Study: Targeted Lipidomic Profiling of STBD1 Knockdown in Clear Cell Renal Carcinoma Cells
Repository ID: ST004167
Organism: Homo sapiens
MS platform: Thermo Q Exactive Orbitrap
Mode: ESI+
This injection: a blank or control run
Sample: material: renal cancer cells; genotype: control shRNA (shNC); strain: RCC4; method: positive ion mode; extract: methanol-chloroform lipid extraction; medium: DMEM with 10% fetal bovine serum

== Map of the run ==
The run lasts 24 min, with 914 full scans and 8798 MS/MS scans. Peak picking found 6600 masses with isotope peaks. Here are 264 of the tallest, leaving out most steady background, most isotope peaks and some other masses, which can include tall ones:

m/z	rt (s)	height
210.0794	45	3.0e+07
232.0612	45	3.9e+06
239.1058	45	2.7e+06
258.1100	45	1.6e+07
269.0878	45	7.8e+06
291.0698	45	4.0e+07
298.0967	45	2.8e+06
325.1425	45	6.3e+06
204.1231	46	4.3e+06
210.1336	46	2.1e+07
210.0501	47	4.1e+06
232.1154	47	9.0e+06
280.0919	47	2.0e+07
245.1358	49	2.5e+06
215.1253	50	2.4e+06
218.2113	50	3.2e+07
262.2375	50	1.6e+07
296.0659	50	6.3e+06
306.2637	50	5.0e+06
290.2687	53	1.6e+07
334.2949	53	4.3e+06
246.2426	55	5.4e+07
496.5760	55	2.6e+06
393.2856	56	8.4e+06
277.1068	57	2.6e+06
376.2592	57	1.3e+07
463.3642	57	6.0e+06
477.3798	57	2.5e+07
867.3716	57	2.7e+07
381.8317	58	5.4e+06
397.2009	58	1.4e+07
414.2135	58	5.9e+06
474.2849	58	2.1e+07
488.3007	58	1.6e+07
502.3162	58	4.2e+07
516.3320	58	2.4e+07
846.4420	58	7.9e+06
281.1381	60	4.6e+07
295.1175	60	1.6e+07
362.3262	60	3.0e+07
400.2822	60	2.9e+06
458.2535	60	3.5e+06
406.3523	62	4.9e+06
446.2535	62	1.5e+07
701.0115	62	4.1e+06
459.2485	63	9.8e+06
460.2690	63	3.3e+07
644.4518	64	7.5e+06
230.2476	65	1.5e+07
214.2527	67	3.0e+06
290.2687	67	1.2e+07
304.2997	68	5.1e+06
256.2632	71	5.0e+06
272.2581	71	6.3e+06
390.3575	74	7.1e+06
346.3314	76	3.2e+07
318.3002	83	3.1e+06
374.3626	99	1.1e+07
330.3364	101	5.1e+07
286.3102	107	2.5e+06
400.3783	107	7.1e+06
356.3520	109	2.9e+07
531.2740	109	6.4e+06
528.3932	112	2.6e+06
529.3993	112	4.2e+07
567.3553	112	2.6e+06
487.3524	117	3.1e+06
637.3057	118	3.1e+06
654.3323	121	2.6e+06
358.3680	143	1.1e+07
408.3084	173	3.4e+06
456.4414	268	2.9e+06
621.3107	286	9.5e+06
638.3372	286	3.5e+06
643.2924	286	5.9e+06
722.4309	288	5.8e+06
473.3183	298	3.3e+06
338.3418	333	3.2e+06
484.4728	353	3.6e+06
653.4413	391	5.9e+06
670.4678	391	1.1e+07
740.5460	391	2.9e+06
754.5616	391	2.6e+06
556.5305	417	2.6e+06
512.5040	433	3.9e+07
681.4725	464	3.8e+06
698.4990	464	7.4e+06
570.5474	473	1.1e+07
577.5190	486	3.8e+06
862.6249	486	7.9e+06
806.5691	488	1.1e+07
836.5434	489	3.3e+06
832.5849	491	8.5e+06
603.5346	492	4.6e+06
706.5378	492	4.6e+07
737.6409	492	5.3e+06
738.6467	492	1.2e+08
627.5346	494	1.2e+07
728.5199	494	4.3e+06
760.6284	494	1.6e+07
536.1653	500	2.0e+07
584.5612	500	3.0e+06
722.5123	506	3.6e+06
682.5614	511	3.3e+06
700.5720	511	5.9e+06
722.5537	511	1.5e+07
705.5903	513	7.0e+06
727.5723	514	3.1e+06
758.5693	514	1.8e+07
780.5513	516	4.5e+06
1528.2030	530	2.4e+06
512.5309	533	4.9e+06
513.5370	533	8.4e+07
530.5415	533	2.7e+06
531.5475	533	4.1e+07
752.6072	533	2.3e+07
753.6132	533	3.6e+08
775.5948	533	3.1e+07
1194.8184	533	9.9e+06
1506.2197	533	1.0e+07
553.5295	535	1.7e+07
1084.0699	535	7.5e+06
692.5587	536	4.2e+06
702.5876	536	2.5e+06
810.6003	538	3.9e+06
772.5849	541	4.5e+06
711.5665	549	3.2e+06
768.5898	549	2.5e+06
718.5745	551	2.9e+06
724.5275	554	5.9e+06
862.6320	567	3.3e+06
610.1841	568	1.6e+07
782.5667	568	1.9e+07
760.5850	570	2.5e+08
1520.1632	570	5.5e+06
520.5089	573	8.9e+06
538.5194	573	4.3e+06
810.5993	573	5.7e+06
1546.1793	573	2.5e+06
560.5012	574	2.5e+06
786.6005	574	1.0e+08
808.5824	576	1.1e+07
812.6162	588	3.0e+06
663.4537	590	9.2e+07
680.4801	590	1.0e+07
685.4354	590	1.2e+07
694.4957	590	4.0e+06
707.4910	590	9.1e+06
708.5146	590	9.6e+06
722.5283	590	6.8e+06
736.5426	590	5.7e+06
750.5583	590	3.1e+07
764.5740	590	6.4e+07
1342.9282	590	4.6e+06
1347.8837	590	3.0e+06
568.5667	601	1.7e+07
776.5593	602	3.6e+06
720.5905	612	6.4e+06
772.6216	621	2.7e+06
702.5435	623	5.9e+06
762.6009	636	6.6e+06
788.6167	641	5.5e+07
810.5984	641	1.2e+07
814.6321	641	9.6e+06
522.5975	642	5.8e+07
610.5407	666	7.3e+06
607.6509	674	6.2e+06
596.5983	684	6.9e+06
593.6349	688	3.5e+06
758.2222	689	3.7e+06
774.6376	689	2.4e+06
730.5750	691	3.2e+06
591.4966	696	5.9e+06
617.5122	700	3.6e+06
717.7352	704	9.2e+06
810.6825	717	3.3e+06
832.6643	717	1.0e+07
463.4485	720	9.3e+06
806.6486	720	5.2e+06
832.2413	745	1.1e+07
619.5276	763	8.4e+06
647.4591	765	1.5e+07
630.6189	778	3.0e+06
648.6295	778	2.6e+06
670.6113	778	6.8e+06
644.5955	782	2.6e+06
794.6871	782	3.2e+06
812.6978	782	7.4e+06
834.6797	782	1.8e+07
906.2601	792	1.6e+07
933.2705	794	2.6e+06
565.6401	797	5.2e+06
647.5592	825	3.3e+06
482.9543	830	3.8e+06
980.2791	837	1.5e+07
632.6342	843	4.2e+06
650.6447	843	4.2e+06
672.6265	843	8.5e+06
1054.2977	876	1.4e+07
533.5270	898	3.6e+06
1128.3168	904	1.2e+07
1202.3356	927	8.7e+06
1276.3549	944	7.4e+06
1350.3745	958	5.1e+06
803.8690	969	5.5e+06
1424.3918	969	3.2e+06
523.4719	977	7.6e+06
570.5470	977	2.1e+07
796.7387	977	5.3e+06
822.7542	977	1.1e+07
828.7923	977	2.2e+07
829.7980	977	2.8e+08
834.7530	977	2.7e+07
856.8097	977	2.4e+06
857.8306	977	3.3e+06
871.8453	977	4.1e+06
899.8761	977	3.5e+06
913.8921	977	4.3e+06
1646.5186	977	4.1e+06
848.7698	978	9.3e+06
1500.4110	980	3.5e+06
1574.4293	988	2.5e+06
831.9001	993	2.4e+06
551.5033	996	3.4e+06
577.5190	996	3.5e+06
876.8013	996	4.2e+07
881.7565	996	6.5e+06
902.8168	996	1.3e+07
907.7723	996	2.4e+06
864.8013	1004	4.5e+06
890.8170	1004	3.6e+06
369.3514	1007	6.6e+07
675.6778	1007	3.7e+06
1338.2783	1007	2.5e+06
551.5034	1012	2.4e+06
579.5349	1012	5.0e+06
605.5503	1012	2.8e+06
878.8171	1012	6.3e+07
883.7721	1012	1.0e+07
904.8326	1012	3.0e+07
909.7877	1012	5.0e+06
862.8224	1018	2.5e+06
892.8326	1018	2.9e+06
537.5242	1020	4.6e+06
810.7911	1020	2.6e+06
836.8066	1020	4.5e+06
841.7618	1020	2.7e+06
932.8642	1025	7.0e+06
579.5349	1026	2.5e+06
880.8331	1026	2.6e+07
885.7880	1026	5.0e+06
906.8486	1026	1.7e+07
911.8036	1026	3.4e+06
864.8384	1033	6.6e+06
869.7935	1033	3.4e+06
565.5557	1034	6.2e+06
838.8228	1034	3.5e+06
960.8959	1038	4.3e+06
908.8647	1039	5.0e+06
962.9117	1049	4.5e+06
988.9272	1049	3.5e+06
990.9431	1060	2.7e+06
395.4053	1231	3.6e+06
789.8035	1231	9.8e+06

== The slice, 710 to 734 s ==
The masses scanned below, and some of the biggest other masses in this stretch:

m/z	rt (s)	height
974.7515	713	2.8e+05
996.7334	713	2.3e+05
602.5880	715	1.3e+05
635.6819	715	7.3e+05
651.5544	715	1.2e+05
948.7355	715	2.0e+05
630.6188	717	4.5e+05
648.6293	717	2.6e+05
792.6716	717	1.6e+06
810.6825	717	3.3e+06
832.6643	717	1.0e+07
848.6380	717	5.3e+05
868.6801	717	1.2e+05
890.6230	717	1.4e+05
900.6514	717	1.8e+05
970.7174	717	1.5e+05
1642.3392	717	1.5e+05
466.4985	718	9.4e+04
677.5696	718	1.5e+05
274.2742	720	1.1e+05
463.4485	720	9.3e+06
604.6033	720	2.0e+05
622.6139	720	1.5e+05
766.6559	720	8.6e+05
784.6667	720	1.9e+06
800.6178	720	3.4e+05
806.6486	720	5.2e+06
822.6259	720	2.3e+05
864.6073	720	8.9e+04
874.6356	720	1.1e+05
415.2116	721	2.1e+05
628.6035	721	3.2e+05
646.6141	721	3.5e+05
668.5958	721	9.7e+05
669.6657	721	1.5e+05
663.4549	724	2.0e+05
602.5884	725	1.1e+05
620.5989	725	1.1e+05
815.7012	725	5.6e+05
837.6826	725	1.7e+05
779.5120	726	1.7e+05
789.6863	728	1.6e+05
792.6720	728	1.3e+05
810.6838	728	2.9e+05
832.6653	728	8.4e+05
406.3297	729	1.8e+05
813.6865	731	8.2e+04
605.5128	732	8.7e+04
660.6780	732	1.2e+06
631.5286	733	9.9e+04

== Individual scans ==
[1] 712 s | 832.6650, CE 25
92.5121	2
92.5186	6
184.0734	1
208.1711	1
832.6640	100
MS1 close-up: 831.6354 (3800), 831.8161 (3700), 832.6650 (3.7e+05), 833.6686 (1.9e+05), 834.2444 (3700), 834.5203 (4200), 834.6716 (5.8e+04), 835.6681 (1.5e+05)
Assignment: Composition C48H91NNaO8+; not identified further. Another ion of the same compound would help confirm this.

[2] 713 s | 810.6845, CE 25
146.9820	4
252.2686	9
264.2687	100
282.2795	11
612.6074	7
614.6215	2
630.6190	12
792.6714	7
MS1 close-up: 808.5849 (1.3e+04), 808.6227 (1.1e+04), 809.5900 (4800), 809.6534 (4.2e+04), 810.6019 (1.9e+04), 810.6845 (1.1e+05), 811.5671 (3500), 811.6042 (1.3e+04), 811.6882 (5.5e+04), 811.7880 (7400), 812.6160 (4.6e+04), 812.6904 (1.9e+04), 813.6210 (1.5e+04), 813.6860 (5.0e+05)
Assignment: Comes out with scan 1, and together they fit one molecule, C48H91NO8, as [M+Na]+ there and [M+H]+ here. Fragments are those of a hexosylceramide. Mass fits HexCer 18:1;O2/24:1, C48H91NO8, as [M+H]+.
Fragment ions: 282.2795: C18H36NO+

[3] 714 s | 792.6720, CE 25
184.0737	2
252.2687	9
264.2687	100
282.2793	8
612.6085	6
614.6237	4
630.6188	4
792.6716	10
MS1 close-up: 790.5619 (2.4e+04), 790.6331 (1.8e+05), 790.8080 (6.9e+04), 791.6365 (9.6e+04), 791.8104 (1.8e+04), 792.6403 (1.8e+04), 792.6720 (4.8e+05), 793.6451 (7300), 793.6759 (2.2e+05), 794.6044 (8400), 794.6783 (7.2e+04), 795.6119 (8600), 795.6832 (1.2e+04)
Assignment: Comes out with scan 2, and the two masses fit one molecule, C48H91NO8, as [M+H]+ there and [M+H-H2O]+ here. That would make the ion C48H90NO7+.

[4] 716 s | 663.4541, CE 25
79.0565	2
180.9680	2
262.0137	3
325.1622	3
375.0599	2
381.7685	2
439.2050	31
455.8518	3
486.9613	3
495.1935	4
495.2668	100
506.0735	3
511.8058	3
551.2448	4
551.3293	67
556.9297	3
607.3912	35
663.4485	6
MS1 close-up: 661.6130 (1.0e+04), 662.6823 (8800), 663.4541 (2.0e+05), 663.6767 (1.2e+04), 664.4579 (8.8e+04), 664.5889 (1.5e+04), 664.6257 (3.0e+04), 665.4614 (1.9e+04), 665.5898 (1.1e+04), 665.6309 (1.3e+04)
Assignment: Likely Tris(2,4-di-tert-butylphenyl)phosphate, CC(C)(C)c1ccc(OP(=O)(Oc2ccc(C(C)(C)C)cc2C(C)(C)C)Oc2ccc(C(C)(C)C)cc2C(C)(C)C)c(C(C)(C)C)c1 (C42H63O4P, [M+H]+). Likely class: Organic phosphoric acids and derivatives.
Fragment ions: 439.2050: C26H32O4P+; 495.2668: C30H40O4P+; 551.3293: C34H48O4P+
Ranked candidates for C42H63O4P [M+H]+: Tris(2,4-di-tert-butylphenyl)phosphate, CC(C)(C)c1ccc(OP(=O)(Oc2ccc(C(C)(C)C)cc2C(C)(C)C)Oc2ccc(C(C)(C)C)cc2C(C)(C)C)c(C(C)(C)C)c1 79%; tris(3,5-ditert-butylphenyl) phosphate, CC(C)(C)c1cc(OP(=O)(Oc2cc(C(C)(C)C)cc(C(C)(C)C)c2)Oc2cc(C(C)(C)C)cc(C(C)(C)C)c2)cc(C(C)(C)C)c1 4%; something else 17%

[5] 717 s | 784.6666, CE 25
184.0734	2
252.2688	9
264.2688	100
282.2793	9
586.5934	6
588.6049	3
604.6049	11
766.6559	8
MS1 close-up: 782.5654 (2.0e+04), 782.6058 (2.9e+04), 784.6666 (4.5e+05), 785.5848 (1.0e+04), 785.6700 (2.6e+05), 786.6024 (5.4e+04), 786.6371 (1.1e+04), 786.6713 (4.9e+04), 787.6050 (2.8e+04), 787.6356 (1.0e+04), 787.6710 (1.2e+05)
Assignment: The fragments point to hexosylceramide: HexCer 18:1;O2/22:0, C46H89NO8, [M+H]+.
Fragment ions: 586.5934: C40H76NO+; 604.6049: C40H78NO2+

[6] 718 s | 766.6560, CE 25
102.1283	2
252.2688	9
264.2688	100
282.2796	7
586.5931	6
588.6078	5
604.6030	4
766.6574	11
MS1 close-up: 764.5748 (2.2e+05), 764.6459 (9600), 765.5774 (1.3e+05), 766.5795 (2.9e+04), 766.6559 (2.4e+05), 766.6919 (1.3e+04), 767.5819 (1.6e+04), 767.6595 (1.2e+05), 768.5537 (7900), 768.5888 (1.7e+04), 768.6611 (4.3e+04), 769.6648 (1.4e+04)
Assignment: Appears at about the same time as scan 5, and together they fit one molecule, C46H89NO8, as [M+H]+ there and [M+H-H2O]+ here. The ion is then C46H88NO7+.

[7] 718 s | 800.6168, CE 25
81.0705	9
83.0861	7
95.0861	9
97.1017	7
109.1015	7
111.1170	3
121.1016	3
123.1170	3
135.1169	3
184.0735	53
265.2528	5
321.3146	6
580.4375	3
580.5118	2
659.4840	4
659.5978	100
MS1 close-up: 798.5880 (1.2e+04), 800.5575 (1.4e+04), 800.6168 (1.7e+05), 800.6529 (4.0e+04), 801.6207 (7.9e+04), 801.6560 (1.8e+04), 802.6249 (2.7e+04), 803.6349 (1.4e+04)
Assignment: Composition C45H87NO8P+; not identified further.

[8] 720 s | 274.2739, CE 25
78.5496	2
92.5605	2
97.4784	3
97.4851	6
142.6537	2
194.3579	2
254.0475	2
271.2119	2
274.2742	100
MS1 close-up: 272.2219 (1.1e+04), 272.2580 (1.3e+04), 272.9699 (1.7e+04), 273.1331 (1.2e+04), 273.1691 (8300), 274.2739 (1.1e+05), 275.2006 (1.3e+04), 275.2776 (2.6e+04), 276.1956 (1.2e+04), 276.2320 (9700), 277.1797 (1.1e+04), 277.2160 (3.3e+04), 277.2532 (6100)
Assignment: Ion formula probably C16H36NO2+. This scan alone may not settle the call.

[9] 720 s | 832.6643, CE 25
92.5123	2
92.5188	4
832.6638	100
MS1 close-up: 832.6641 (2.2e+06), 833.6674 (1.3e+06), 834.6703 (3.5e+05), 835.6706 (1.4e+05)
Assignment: Elutes with scan 2, and together they fit one molecule, C48H91NO8, as [M+H]+ there and [M+Na]+ here. The ion is then C48H91NNaO8+.

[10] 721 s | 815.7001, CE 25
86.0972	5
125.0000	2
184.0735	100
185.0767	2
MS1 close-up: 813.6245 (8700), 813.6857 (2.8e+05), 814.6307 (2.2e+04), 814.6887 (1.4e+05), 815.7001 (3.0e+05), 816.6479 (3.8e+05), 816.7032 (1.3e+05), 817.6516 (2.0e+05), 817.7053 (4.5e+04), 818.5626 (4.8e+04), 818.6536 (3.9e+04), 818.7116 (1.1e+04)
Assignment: [M+H]+ of SM 42:1;O2, C47H95N2O6P.
Fragment ions: 86.0972: C5H12N+; 184.0735: C5H15NO4P+

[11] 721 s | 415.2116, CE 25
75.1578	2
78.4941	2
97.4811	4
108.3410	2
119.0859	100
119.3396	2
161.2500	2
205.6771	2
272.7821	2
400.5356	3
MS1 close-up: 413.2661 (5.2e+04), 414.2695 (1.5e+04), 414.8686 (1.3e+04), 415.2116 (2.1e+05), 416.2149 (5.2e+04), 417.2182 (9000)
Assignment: Ion formula probably C24H31O6+.
Fragment ions: 119.0859: C9H11+
Ranked candidates for C24H30O6 [M+H]+: Dimethyldibenzylidene sorbitol, Cc1ccc(C2OC3COC(c4ccc(C)c(C)c4)OC3C(C(O)CO)O2)cc1C 27%; CCc1ccc(C2OC3COC(c4ccc(CC)cc4)OC3C(C(O)CO)O2)cc1 5%; something else 68%

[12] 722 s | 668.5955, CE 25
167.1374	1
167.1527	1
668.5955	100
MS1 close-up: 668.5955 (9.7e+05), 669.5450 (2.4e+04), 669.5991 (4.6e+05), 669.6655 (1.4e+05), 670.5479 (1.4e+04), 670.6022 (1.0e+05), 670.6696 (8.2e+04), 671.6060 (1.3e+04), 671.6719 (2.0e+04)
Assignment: Composition C42H79NNaO3+; not identified further. Another ion of the same compound would help confirm this.

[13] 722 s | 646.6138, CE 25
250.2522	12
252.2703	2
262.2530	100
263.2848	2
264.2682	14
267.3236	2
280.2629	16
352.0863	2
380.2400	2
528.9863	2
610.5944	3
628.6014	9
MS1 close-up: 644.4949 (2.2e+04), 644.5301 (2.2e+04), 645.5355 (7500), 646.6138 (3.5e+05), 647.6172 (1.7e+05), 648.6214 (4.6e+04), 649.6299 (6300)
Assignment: Composition C42H80NO3+; not identified further. This scan alone may not settle the call.

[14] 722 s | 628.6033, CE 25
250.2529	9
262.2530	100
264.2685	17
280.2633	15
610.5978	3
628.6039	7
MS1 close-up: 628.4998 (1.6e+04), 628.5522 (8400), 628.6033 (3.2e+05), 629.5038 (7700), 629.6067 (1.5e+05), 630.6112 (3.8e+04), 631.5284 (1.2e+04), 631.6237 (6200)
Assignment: Elutes with scan 13, and the two masses fit one molecule, C42H79NO3, as [M+H]+ there and [M+H-H2O]+ here. The ion is then C42H78NO2+.

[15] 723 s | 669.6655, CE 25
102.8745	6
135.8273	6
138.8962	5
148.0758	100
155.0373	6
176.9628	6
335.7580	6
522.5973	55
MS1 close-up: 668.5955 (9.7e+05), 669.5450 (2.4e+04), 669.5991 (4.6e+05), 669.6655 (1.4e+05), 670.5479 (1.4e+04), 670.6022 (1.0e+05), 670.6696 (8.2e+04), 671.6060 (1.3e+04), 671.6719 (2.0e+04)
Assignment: Reads as inorganic or metal-containing ion. The spectrum may be mixed.

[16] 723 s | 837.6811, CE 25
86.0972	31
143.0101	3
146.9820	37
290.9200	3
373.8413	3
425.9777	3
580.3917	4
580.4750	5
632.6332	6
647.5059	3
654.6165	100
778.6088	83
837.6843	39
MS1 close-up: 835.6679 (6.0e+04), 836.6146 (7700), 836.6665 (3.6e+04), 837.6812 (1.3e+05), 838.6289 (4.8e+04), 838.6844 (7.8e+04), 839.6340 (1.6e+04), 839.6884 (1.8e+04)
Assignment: Elutes with scan 10, and together they fit one molecule, C47H95N2O6P, as [M+H]+ there and [M+Na]+ here. That would make the ion C47H95N2NaO6P+.

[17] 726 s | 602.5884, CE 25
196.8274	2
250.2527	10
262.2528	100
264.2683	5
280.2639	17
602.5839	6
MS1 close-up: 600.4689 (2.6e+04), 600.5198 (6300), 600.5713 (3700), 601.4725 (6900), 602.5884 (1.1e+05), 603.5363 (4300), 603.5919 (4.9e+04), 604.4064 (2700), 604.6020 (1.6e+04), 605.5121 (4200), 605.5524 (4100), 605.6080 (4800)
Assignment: Composition C40H76NO2+; not identified further. This scan alone may not settle the call.

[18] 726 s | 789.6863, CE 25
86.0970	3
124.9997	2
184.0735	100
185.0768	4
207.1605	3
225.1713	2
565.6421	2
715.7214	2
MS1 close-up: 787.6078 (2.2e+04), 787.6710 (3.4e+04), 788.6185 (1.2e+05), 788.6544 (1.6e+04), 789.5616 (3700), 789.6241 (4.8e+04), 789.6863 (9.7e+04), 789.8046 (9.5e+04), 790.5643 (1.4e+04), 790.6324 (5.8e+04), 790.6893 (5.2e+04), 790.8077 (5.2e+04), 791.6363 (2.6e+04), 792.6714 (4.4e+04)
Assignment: C45H94N2O6P+; most likely C45H93N2O6P as [M+H]+. No structure assigned. Likely class: Sphingolipids.
Fragment ions: 184.0735: C5H15NO4P+

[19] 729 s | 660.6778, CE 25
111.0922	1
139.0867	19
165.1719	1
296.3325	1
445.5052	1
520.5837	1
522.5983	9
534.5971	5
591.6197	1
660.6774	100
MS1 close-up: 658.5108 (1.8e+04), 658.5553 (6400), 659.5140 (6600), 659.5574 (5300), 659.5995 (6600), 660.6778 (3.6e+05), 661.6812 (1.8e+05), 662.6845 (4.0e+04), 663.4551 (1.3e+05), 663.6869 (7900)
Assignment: Low-mass fragments fit 139.0867 C7H11N2O+, 111.0922 C6H11N2+. Formula candidates: C43H86N3O+, score 0.17. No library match.

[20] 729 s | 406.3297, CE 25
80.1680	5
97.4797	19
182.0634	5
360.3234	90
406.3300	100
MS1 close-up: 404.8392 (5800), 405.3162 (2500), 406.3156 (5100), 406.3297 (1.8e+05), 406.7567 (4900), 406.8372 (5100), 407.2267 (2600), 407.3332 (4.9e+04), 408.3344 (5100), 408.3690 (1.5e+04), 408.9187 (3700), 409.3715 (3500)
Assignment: Ion formula probably C23H45NNaO3+. This scan alone may not settle the call.

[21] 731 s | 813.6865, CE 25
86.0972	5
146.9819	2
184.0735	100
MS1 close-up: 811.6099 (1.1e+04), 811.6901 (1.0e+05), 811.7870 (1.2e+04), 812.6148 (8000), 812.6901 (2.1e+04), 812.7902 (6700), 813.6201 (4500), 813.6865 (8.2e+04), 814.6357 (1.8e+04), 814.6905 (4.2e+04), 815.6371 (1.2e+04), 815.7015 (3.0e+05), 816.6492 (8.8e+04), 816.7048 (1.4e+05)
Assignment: C47H94N2O6P+; most likely C47H93N2O6P as [M+H]+. No structure assigned. Likely class: Sphingolipids.
Fragment ions: 86.0972: C5H12N+; 184.0735: C5H15NO4P+

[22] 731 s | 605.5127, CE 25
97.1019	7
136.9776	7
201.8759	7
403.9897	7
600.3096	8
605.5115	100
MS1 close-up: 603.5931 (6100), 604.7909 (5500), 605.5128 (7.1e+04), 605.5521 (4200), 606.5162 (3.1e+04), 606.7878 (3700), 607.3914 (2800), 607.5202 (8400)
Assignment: Reads as inorganic or metal-containing ion.

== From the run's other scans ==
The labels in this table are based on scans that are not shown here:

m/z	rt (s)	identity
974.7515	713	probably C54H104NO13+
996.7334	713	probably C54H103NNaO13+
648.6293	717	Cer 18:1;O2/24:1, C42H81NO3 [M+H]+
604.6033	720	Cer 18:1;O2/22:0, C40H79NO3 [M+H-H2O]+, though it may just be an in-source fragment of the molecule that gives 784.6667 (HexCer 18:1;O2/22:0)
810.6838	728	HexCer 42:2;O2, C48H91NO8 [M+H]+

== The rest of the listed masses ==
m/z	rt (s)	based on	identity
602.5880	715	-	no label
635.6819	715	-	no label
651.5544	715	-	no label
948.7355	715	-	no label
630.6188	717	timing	probably [M+H-H2O]+ of the molecule that gives 648.6293 (Cer 18:1;O2/24:1)
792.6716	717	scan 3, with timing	probably [M+H-H2O]+ of the molecule that gives 810.6825 (HexCer 18:1;O2/24:1)
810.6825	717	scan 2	HexCer 18:1;O2/24:1, C48H91NO8 [M+H]+
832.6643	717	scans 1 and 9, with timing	probably [M+Na]+ of the molecule that gives 810.6825 (HexCer 18:1;O2/24:1)
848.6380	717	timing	probably [M+K]+ of the molecule that gives 810.6825 (HexCer 18:1;O2/24:1)
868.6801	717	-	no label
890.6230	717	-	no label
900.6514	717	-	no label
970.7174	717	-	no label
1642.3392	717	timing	probably [2M+Na]+ of the molecule that gives 810.6825 (HexCer 18:1;O2/24:1)
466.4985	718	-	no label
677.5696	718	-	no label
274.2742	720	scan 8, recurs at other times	tentatively C16H36NO2+ (perhaps background, or a peak's tail)
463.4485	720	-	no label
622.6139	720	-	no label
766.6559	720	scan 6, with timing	probably [M+H-H2O]+ of the molecule that gives 784.6667 (HexCer 18:1;O2/22:0)
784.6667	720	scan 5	HexCer 18:1;O2/22:0, C46H89NO8 [M+H]+
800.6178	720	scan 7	probably C45H87NO8P+
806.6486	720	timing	probably [M+Na]+ of the molecule that gives 784.6667 (HexCer 18:1;O2/22:0)
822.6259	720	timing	probably [M+K]+ of the molecule that gives 784.6667 (HexCer 18:1;O2/22:0)
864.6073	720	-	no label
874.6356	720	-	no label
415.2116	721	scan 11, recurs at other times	tentatively C24H31O6+ (perhaps background, or a peak's tail)
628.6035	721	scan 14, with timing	probably [M+H-H2O]+ of the molecule that gives 646.6141 (C42H79NO3)
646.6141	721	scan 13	probably C42H80NO3+, which with 668.5958 and 628.6035 fits [M+H]+ of C42H79NO3
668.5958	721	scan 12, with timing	probably [M+Na]+ of the molecule that gives 646.6141 (C42H79NO3)
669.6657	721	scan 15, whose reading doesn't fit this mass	no label
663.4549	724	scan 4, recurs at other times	likely Tris(2,4-di-tert-butylphenyl)phosphate, C42H63O4P [M+H]+, usually a lab contaminant (perhaps background, or a peak's tail)
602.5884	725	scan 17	probably C40H76NO2+
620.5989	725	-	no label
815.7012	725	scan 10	SM 42:1;O2, C47H95N2O6P [M+H]+
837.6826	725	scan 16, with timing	probably [M+Na]+ of the molecule that gives 815.7012 (SM 42:1;O2)
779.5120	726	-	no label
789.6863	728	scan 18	probably C45H93N2O6P [M+H]+
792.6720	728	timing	probably [M+H-H2O]+ of the molecule that gives 810.6838 (HexCer 42:2;O2)
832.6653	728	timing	probably [M+Na]+ of the molecule that gives 810.6838 (HexCer 42:2;O2)
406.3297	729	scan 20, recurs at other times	tentatively C23H45NNaO3+ (perhaps background, or a peak's tail)
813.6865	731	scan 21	probably C47H93N2O6P [M+H]+
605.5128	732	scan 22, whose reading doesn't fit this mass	no label
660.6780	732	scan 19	no label
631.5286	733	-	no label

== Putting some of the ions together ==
- At 717 s, 5 masses probably come from one molecule, HexCer 18:1;O2/24:1 (C48H91NO8): 810.6825 [M+H]+, 832.6643 [M+Na]+, 848.6380 [M+K]+, 792.6716 [M+H-H2O]+ and 1642.3392 [2M+Na]+.
- At 717 s, 2 masses probably come from one molecule, Cer 18:1;O2/24:1 (C42H81NO3): 648.6293 [M+H]+ and 630.6188 [M+H-H2O]+.
- At 720 s, 4 masses probably come from one molecule, HexCer 18:1;O2/22:0 (C46H89NO8): 784.6667 [M+H]+, 806.6486 [M+Na]+, 822.6259 [M+K]+ and 766.6559 [M+H-H2O]+.
- At 721 s, 3 masses probably come from one molecule, C42H79NO3: 646.6141 [M+H]+, 668.5958 [M+Na]+ and 628.6035 [M+H-H2O]+.
- At 725 s, 2 masses probably come from one molecule, SM 42:1;O2 (C47H95N2O6P): 815.7012 [M+H]+ and 837.6826 [M+Na]+.
- At 728 s, 3 masses probably come from one molecule, HexCer 42:2;O2 (C48H91NO8): 810.6838 [M+H]+, 832.6653 [M+Na]+ and 792.6720 [M+H-H2O]+.